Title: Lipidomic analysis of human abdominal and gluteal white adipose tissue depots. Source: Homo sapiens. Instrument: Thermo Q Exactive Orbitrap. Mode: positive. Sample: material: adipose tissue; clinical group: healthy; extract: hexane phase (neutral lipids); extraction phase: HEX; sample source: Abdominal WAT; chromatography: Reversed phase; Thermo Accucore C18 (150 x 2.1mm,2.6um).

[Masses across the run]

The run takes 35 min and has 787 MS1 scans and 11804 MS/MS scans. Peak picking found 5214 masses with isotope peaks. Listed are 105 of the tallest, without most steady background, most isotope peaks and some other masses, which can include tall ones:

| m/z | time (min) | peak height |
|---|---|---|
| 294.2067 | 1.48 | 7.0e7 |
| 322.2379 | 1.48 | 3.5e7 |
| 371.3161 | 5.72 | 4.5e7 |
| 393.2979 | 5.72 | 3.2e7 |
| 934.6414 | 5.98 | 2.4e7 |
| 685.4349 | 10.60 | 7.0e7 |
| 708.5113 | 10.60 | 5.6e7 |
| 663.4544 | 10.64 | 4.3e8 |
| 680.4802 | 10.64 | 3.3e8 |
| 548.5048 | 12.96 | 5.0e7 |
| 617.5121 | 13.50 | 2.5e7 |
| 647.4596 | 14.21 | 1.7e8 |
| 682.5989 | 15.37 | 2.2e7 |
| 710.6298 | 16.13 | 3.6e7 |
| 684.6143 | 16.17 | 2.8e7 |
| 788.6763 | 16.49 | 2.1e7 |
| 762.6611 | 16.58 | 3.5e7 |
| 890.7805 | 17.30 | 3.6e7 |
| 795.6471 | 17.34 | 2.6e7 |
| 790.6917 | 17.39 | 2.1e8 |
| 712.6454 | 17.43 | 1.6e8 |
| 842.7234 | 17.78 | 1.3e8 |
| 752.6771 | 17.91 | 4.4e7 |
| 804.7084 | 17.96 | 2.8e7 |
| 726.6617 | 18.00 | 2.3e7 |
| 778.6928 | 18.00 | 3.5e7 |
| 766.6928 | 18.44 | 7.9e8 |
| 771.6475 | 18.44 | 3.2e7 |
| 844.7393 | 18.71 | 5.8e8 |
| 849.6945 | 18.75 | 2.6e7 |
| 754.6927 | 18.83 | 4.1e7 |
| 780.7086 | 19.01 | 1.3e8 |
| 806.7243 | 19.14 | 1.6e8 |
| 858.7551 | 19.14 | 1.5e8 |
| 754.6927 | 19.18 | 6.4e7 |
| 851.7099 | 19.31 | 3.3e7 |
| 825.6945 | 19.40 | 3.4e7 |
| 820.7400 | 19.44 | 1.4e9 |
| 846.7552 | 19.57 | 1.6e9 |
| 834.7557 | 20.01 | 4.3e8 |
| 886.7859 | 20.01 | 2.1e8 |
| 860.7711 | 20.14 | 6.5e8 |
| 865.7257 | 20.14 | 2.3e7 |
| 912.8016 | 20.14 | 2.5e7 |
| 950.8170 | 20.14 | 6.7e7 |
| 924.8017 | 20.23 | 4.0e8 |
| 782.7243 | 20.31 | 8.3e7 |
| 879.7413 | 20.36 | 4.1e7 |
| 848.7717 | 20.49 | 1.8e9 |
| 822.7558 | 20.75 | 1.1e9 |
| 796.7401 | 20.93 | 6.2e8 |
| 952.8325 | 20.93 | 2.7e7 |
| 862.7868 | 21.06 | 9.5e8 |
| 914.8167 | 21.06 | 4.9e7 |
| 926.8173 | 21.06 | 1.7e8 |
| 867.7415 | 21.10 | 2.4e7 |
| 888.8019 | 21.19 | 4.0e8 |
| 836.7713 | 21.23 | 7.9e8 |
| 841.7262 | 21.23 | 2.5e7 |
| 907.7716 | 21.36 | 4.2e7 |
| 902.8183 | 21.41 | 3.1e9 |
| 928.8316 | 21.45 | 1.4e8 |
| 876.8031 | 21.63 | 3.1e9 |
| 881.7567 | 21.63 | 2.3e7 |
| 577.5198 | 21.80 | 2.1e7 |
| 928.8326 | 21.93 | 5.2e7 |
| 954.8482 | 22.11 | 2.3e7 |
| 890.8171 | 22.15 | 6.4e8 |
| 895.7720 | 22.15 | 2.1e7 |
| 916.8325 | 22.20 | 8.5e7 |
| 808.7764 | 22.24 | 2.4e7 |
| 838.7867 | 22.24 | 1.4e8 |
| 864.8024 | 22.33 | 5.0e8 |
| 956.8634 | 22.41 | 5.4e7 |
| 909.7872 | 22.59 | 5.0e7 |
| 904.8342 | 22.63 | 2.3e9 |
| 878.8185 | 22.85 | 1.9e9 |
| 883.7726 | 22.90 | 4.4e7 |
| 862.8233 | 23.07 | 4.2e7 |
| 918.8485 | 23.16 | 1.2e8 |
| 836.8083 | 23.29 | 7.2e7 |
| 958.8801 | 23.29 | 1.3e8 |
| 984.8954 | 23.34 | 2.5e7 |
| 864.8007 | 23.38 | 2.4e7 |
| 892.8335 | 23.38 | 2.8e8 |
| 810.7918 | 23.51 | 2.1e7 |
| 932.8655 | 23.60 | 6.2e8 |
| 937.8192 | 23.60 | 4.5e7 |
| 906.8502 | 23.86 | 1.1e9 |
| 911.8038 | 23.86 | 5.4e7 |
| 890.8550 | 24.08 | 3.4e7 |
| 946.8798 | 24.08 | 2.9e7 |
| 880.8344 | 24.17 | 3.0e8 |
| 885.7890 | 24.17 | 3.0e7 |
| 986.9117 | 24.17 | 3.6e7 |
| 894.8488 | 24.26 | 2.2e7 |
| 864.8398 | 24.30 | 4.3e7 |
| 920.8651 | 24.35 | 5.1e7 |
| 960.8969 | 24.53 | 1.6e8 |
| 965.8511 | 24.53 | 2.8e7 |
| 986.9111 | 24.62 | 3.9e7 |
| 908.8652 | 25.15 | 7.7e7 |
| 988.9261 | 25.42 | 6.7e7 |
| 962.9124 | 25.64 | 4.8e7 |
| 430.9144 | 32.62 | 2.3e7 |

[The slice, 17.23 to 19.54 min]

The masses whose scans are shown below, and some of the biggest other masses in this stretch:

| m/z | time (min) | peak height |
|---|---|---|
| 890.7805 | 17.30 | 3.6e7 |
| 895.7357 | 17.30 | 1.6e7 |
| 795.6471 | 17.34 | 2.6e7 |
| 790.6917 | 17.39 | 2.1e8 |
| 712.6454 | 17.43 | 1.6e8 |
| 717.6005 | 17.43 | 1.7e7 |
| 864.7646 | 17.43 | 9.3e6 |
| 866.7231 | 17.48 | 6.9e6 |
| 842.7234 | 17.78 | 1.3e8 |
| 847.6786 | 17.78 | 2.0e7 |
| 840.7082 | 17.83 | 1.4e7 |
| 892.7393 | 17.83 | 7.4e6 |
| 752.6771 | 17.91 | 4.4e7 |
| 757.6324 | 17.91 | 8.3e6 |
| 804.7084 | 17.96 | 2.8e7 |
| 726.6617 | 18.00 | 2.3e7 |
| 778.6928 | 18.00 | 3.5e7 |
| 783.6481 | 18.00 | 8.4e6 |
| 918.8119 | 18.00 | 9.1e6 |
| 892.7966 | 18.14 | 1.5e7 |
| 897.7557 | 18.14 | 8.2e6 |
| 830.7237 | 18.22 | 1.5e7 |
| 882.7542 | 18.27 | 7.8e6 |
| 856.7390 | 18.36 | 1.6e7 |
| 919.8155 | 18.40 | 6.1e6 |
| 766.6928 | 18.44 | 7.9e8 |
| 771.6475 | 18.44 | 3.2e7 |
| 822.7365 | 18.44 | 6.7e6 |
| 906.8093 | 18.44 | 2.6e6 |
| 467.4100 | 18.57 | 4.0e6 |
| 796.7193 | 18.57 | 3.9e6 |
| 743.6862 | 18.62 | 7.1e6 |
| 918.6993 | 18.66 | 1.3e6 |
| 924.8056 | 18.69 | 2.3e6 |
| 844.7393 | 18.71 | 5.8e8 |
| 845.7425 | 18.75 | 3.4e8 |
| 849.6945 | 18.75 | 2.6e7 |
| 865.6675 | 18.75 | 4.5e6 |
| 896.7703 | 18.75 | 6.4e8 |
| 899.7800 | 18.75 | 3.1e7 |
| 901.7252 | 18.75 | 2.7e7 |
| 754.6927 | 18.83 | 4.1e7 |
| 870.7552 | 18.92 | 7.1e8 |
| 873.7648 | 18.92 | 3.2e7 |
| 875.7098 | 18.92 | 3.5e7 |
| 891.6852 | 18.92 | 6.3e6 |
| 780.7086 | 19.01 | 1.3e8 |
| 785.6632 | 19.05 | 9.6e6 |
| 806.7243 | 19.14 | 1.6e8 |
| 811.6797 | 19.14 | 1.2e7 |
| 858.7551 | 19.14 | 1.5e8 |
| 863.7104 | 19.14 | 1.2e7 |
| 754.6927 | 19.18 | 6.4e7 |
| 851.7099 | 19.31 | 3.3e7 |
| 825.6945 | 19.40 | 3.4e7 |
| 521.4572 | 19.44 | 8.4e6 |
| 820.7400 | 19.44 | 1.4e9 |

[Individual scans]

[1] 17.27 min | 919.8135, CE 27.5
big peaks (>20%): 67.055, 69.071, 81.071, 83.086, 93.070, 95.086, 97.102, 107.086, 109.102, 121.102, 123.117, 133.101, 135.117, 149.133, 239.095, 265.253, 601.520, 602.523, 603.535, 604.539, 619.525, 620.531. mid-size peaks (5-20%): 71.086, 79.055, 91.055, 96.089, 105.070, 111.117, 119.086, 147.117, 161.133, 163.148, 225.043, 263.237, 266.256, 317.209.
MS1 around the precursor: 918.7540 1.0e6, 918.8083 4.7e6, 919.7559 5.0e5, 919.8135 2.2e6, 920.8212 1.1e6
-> Best ion formula, uncertain: C57H108NO7+. The selected precursor is its M+1 isotope peak. (p = 0.76)

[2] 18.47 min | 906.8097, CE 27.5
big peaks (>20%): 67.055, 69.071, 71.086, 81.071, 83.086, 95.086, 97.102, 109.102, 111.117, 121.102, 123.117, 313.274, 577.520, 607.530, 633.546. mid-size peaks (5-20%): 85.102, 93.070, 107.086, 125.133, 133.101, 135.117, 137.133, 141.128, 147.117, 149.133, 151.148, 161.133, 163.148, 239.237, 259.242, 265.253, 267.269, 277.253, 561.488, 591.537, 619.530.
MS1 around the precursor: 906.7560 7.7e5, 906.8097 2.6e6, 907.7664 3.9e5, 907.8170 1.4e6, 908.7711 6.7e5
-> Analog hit: TG 51:1 | [M+NH4]+ | delta +42.0106 | +C2H2O. Likely C56H104O7, observed as [M+NH4]+. The link is tentative.

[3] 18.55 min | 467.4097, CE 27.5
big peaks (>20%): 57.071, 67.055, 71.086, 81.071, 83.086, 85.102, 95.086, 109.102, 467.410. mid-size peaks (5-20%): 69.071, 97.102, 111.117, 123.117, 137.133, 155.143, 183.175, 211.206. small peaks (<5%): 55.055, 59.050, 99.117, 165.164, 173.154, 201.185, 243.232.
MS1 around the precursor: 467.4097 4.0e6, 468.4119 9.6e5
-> Composition C29H55O4+; not identified further. (p = 1.00) Class: Glycerolipids.

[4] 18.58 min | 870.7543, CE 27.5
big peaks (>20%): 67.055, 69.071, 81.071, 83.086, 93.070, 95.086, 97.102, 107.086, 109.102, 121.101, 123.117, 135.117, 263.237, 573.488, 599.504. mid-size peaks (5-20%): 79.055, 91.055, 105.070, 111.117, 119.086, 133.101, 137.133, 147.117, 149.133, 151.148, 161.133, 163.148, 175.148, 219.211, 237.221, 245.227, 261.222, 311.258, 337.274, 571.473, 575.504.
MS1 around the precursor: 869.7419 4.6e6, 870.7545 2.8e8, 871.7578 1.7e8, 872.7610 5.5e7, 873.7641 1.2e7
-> Assigned product ions: 573.488 C37H65O4+, 95.086 C7H11+, 81.071 C6H9+, 67.055 C5H7+. Level 3: TG 52:5 | C55H96O6 | [M+NH4]+. Sum composition; the individual chains are not resolved.

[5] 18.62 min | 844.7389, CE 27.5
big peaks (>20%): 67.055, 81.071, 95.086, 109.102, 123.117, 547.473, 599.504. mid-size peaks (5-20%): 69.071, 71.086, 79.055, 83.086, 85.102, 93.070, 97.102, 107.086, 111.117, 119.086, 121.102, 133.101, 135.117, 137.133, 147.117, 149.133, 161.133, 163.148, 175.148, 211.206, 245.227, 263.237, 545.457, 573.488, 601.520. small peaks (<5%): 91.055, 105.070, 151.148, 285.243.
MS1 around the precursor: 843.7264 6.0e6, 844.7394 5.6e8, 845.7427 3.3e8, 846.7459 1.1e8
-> Assigned ions: 547.473 C35H63O4+, 95.086 C7H11+, 81.071 C6H9+. triacylglycerol; TG 50:4; C53H94O6; [M+NH4]+.

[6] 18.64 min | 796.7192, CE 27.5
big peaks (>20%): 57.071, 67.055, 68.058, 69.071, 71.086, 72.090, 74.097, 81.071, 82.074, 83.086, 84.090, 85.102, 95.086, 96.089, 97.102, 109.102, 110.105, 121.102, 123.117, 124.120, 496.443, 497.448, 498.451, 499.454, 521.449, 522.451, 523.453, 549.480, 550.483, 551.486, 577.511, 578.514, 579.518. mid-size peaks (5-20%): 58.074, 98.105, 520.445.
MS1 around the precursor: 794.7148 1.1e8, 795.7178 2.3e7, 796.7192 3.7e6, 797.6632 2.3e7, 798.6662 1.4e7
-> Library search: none. No formula scored well. Small ions: 109.102 C8H13+, 95.086 C7H11+, 81.071 C6H9+, 71.086 C5H11+, 57.071 C4H9+.

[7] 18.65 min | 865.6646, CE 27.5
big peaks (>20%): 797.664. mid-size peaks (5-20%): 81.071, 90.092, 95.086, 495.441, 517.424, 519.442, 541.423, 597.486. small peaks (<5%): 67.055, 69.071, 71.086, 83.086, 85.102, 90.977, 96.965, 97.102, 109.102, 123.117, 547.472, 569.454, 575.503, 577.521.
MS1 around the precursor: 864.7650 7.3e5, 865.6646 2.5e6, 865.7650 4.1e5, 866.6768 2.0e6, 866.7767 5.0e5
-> Comes out with scan 5, and the two masses fit one molecule, C53H94O6, as [M+NH4]+ there and [M+K]+ here. Going by this scan only: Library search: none. No formula scored well. Small ions: 95.086 C7H11+, 90.092 C4H12NO+, 81.071 C6H9+.

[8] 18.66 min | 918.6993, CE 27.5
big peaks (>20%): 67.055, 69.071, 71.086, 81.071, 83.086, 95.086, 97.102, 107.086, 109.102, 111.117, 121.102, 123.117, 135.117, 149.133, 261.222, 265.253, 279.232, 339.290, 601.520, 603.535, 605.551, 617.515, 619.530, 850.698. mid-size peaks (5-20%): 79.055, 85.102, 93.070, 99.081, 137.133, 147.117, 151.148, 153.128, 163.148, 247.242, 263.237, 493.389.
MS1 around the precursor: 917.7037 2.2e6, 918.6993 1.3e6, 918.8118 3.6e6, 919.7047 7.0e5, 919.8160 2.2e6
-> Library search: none. No formula scored well. Small ions: 109.102 C8H13+, 97.102 C7H13+, 95.086 C7H11+, 83.086 C6H11+, 81.071 C6H9+. The spectrum may be mixed.

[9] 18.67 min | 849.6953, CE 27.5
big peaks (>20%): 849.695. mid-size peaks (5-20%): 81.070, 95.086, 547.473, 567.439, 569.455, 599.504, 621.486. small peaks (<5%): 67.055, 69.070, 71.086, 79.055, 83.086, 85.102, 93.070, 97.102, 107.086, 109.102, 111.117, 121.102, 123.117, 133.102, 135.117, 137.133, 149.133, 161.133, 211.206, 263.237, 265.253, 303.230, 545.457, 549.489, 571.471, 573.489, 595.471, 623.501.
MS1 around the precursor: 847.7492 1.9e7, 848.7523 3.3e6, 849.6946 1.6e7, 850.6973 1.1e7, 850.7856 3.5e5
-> Appears at about the same time as scan 5, and together they fit one molecule, C53H94O6, as [M+NH4]+ there and [M+Na]+ here. That would make the ion C53H94NaO6+.

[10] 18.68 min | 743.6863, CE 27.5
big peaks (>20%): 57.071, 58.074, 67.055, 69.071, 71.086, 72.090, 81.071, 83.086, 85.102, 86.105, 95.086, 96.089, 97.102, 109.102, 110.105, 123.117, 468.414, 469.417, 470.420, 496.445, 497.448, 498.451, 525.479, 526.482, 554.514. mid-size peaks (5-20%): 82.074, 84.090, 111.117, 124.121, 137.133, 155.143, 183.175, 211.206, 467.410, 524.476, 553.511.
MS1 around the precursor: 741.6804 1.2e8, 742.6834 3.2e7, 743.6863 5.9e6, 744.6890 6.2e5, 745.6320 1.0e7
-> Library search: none. No formula scored well. Small ions: 109.102 C8H13+, 95.086 C7H11+, 85.102 C6H13+, 81.071 C6H9+, 71.086 C5H11+.

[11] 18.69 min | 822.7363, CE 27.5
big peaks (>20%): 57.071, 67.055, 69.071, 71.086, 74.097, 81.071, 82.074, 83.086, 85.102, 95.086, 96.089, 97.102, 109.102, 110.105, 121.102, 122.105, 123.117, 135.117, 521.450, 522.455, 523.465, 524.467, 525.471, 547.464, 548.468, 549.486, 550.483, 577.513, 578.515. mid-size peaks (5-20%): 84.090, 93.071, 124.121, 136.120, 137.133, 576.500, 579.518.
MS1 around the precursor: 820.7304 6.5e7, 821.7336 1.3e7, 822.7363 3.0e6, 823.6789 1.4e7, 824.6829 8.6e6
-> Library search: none. No formula scored well. Small ions: 109.102 C8H13+, 95.086 C7H11+, 83.086 C6H11+, 81.071 C6H9+, 67.055 C5H7+.

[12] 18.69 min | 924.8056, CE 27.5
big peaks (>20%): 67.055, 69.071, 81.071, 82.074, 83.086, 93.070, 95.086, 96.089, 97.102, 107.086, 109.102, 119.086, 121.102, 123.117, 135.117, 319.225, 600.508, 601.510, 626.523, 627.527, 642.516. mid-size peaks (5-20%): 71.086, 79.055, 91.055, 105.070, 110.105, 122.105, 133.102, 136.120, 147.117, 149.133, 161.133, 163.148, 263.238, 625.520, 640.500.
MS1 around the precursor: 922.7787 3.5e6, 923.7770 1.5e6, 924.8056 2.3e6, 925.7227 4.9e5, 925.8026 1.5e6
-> Best ion formula, uncertain: C59H106NO6+. This scan alone may not settle the call. (p = 0.89)

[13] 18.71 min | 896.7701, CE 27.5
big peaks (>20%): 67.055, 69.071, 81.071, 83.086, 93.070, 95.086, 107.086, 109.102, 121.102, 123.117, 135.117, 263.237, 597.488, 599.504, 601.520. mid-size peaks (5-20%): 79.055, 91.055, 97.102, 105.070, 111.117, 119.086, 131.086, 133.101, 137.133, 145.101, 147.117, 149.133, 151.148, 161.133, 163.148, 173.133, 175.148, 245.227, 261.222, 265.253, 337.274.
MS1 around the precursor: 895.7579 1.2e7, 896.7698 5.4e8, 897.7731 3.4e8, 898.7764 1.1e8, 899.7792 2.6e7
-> Assigned product ions: 599.504 C39H67O4+, 95.086 C7H11+, 81.071 C6H9+. Lipid: TG 54:6 (C57H98O6, [M+NH4]+).

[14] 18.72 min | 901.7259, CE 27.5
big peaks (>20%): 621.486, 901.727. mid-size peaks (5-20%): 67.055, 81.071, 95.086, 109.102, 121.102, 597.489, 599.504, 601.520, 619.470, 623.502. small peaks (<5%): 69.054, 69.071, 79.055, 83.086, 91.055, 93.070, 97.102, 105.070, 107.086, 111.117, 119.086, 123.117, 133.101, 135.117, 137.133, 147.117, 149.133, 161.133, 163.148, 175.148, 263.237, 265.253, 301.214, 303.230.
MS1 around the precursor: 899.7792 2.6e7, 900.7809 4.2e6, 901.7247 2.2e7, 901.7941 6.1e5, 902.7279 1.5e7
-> Appears at about the same time as scan 13, and together they fit one molecule, C57H98O6, as [M+NH4]+ there and [M+Na]+ here. The ion is then C57H98NaO6+.

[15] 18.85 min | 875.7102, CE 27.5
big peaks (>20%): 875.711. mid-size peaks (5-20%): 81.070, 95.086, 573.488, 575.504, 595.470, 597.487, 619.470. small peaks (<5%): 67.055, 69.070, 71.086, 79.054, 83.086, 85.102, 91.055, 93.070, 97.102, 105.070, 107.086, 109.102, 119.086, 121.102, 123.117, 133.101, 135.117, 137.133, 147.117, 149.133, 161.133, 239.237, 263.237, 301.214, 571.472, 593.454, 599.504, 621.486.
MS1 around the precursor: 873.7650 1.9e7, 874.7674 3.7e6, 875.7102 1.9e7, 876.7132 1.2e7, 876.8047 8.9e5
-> This mass peaks at the same time as that of scan 4, and together they fit one molecule, C55H96O6, as [M+NH4]+ there and [M+Na]+ here. So this ion is probably C55H96NaO6+.

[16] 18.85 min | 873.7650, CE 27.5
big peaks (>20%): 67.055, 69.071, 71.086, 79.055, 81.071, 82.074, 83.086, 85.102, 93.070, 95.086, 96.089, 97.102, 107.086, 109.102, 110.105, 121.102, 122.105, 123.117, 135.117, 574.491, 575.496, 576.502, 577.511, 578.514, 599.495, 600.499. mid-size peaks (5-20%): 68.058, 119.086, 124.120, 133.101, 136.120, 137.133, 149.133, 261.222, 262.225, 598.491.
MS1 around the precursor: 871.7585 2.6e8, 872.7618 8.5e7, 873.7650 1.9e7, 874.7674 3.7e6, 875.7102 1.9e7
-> Composition C54H101N2O6+; not identified further. Another ion of the same compound would help confirm this. (p = 0.97)

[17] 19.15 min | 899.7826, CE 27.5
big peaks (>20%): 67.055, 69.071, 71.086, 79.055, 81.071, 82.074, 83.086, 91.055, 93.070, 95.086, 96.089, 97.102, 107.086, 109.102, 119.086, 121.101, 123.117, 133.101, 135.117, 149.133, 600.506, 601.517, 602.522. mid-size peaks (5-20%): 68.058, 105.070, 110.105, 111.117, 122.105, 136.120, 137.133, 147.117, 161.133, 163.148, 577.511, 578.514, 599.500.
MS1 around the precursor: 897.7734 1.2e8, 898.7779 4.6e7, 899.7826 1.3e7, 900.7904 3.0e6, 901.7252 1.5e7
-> Composition C56H103N2O6+; not identified further. Another ion of the same compound would help confirm this. (p = 0.96)

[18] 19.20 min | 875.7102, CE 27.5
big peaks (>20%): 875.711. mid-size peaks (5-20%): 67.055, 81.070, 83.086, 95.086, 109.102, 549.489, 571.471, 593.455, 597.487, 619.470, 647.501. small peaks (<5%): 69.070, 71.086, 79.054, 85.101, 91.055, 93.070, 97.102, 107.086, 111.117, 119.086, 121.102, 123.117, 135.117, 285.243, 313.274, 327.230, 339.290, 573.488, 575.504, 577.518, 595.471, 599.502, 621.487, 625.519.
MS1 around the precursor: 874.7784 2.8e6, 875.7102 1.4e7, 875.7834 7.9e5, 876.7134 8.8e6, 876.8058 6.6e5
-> This mass peaks at the same time as that of scan 4, and the two masses fit one molecule, C55H96O6, as [M+NH4]+ there and [M+Na]+ here. So this ion is probably C55H96NaO6+.

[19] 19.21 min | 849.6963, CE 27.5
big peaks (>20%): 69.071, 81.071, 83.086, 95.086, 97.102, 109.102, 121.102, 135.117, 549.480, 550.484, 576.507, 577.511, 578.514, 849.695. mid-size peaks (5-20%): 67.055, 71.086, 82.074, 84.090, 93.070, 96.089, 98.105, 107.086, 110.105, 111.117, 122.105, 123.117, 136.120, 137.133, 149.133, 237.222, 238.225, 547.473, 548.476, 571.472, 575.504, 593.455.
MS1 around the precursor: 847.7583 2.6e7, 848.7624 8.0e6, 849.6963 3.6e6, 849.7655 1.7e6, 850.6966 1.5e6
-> This mass peaks at the same time as that of scan 5, and the two masses fit one molecule, C53H94O6, as [M+NH4]+ there and [M+Na]+ here. So this ion is probably C53H94NaO6+.

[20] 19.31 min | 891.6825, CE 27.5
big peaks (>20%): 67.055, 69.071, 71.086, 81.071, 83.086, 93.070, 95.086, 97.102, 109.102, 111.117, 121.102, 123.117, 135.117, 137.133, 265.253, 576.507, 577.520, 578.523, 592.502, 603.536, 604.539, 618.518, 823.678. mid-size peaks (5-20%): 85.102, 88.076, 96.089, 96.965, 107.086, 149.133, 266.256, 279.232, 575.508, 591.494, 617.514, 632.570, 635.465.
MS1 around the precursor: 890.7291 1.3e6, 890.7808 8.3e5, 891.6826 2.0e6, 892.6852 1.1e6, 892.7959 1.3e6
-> This mass peaks at the same time as that of scan 4, and the two masses fit one molecule, C55H96O6, as [M+NH4]+ there and [M+K]+ here. That would make the ion C55H96KO6+.

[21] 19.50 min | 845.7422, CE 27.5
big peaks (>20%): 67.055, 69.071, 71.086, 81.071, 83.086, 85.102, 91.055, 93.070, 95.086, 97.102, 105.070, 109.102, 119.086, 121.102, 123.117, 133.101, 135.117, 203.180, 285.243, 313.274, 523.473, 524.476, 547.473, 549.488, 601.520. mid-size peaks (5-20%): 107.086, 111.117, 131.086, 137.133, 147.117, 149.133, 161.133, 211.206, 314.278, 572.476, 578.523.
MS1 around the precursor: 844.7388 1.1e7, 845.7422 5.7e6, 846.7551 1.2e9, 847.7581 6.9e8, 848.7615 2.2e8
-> Best ion formula, uncertain: C53H98NO6+.

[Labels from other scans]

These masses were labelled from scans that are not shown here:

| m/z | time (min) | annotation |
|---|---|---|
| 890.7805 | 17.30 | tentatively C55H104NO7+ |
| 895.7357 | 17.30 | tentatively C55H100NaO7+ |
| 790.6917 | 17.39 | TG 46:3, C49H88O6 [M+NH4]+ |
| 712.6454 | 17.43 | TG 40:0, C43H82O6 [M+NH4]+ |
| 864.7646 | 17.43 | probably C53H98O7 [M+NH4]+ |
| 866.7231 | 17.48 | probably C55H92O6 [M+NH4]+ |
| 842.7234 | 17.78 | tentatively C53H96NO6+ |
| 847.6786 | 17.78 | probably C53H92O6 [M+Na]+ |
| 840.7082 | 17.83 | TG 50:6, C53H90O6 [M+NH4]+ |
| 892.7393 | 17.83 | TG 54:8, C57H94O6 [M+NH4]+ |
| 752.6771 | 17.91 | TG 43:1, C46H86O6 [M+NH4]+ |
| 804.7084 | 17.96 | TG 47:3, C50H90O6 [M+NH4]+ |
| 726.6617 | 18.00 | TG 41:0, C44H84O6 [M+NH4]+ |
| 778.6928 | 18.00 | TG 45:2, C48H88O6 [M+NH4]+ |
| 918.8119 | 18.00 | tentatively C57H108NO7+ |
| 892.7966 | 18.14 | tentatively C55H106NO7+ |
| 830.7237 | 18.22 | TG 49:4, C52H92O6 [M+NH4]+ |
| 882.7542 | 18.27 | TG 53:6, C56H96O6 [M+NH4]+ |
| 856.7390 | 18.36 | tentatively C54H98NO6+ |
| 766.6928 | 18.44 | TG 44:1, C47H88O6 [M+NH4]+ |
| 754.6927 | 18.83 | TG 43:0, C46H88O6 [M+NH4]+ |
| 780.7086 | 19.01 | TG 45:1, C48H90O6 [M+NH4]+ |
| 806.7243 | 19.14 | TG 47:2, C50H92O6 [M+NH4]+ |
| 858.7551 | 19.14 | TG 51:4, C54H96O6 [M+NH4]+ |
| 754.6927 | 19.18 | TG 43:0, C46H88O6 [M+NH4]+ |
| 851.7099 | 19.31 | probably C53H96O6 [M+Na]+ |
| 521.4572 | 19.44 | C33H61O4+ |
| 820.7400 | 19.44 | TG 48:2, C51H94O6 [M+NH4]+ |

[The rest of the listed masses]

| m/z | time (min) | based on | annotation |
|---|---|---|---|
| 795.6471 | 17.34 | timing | probably [M+Na]+ of the molecule that gives 790.6917 (TG 46:3) |
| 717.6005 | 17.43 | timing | probably [M+Na]+ of the molecule that gives 712.6454 (TG 40:0) |
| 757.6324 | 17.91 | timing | probably [M+Na]+ of the molecule that gives 752.6771 (TG 43:1) |
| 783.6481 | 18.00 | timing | probably [M+Na]+ of the molecule that gives 778.6928 (TG 45:2) |
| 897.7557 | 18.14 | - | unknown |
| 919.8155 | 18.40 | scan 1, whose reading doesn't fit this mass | unknown |
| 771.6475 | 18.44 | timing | probably [M+Na]+ of the molecule that gives 766.6928 (TG 44:1) |
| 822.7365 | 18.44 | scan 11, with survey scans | probably an isotope peak of 818.7237 |
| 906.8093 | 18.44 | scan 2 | probably C56H104O7 [M+NH4]+ |
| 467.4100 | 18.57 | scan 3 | C29H55O4+ |
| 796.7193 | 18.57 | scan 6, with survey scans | probably an isotope peak of 792.7083 |
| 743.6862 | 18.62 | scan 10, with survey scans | probably an isotope peak of 740.6771 |
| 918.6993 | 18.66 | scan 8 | unknown |
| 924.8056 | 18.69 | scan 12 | tentatively C59H106NO6+ |
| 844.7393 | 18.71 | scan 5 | TG 50:4, C53H94O6 [M+NH4]+ |
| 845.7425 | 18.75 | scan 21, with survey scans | probably an isotope peak of 844.7393 |
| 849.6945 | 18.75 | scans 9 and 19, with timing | probably [M+Na]+ of the molecule that gives 844.7393 (TG 50:4) |
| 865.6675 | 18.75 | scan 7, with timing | probably [M+K]+ of the molecule that gives 844.7393 (TG 50:4) |
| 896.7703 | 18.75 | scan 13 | TG 54:6, C57H98O6 [M+NH4]+ |
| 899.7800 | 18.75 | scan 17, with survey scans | probably an isotope peak of 896.7703, and not the ion that its scan alone suggests |
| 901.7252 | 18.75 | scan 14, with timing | probably [M+Na]+ of the molecule that gives 896.7703 (TG 54:6) |
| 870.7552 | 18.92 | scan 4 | TG 52:5, C55H96O6 [M+NH4]+ |
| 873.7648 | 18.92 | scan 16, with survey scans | probably an isotope peak of 870.7552, and not the ion that its scan alone suggests |
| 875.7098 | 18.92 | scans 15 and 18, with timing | probably [M+Na]+ of the molecule that gives 870.7552 (TG 52:5) |
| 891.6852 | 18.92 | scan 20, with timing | probably [M+K]+ of the molecule that gives 870.7552 (TG 52:5) |
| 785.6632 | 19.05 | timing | probably [M+Na]+ of the molecule that gives 780.7086 (TG 45:1) |
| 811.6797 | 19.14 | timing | probably [M+Na]+ of the molecule that gives 806.7243 (TG 47:2) |
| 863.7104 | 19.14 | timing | probably [M+Na]+ of the molecule that gives 858.7551 (TG 51:4) |
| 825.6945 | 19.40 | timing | probably [M+Na]+ of the molecule that gives 820.7400 (TG 48:2) |

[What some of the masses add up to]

- At 17.39 min, 2 masses probably come from one molecule, TG 46:3 (C49H88O6): 790.6917 [M+NH4]+ and 795.6471 [M+Na]+.
- At 17.43 min, 2 masses probably come from one molecule, TG 40:0 (C43H82O6): 712.6454 [M+NH4]+ and 717.6005 [M+Na]+.
- At 17.91 min, 2 masses probably come from one molecule, TG 43:1 (C46H86O6): 752.6771 [M+NH4]+ and 757.6324 [M+Na]+.
- At 18.00 min, 2 masses probably come from one molecule, TG 45:2 (C48H88O6): 778.6928 [M+NH4]+ and 783.6481 [M+Na]+.
- At 18.44 min, 2 masses probably come from one molecule, TG 44:1 (C47H88O6): 766.6928 [M+NH4]+ and 771.6475 [M+Na]+.
- At 18.71 min, 3 masses probably come from one molecule, TG 50:4 (C53H94O6): 844.7393 [M+NH4]+, 849.6945 [M+Na]+ and 865.6675 [M+K]+.
- At 18.75 min, 2 masses probably come from one molecule, TG 54:6 (C57H98O6): 896.7703 [M+NH4]+ and 901.7252 [M+Na]+.
- At 18.92 min, 3 masses probably come from one molecule, TG 52:5 (C55H96O6): 870.7552 [M+NH4]+, 875.7098 [M+Na]+ and 891.6852 [M+K]+.
- At 19.01 min, 2 masses probably come from one molecule, TG 45:1 (C48H90O6): 780.7086 [M+NH4]+ and 785.6632 [M+Na]+.
- At 19.14 min, 2 masses probably come from one molecule, TG 47:2 (C50H92O6): 806.7243 [M+NH4]+ and 811.6797 [M+Na]+.
- At 19.14 min, 2 masses probably come from one molecule, TG 51:4 (C54H96O6): 858.7551 [M+NH4]+ and 863.7104 [M+Na]+.
- At 19.44 min, 2 masses probably come from one molecule, TG 48:2 (C51H94O6): 820.7400 [M+NH4]+ and 825.6945 [M+Na]+.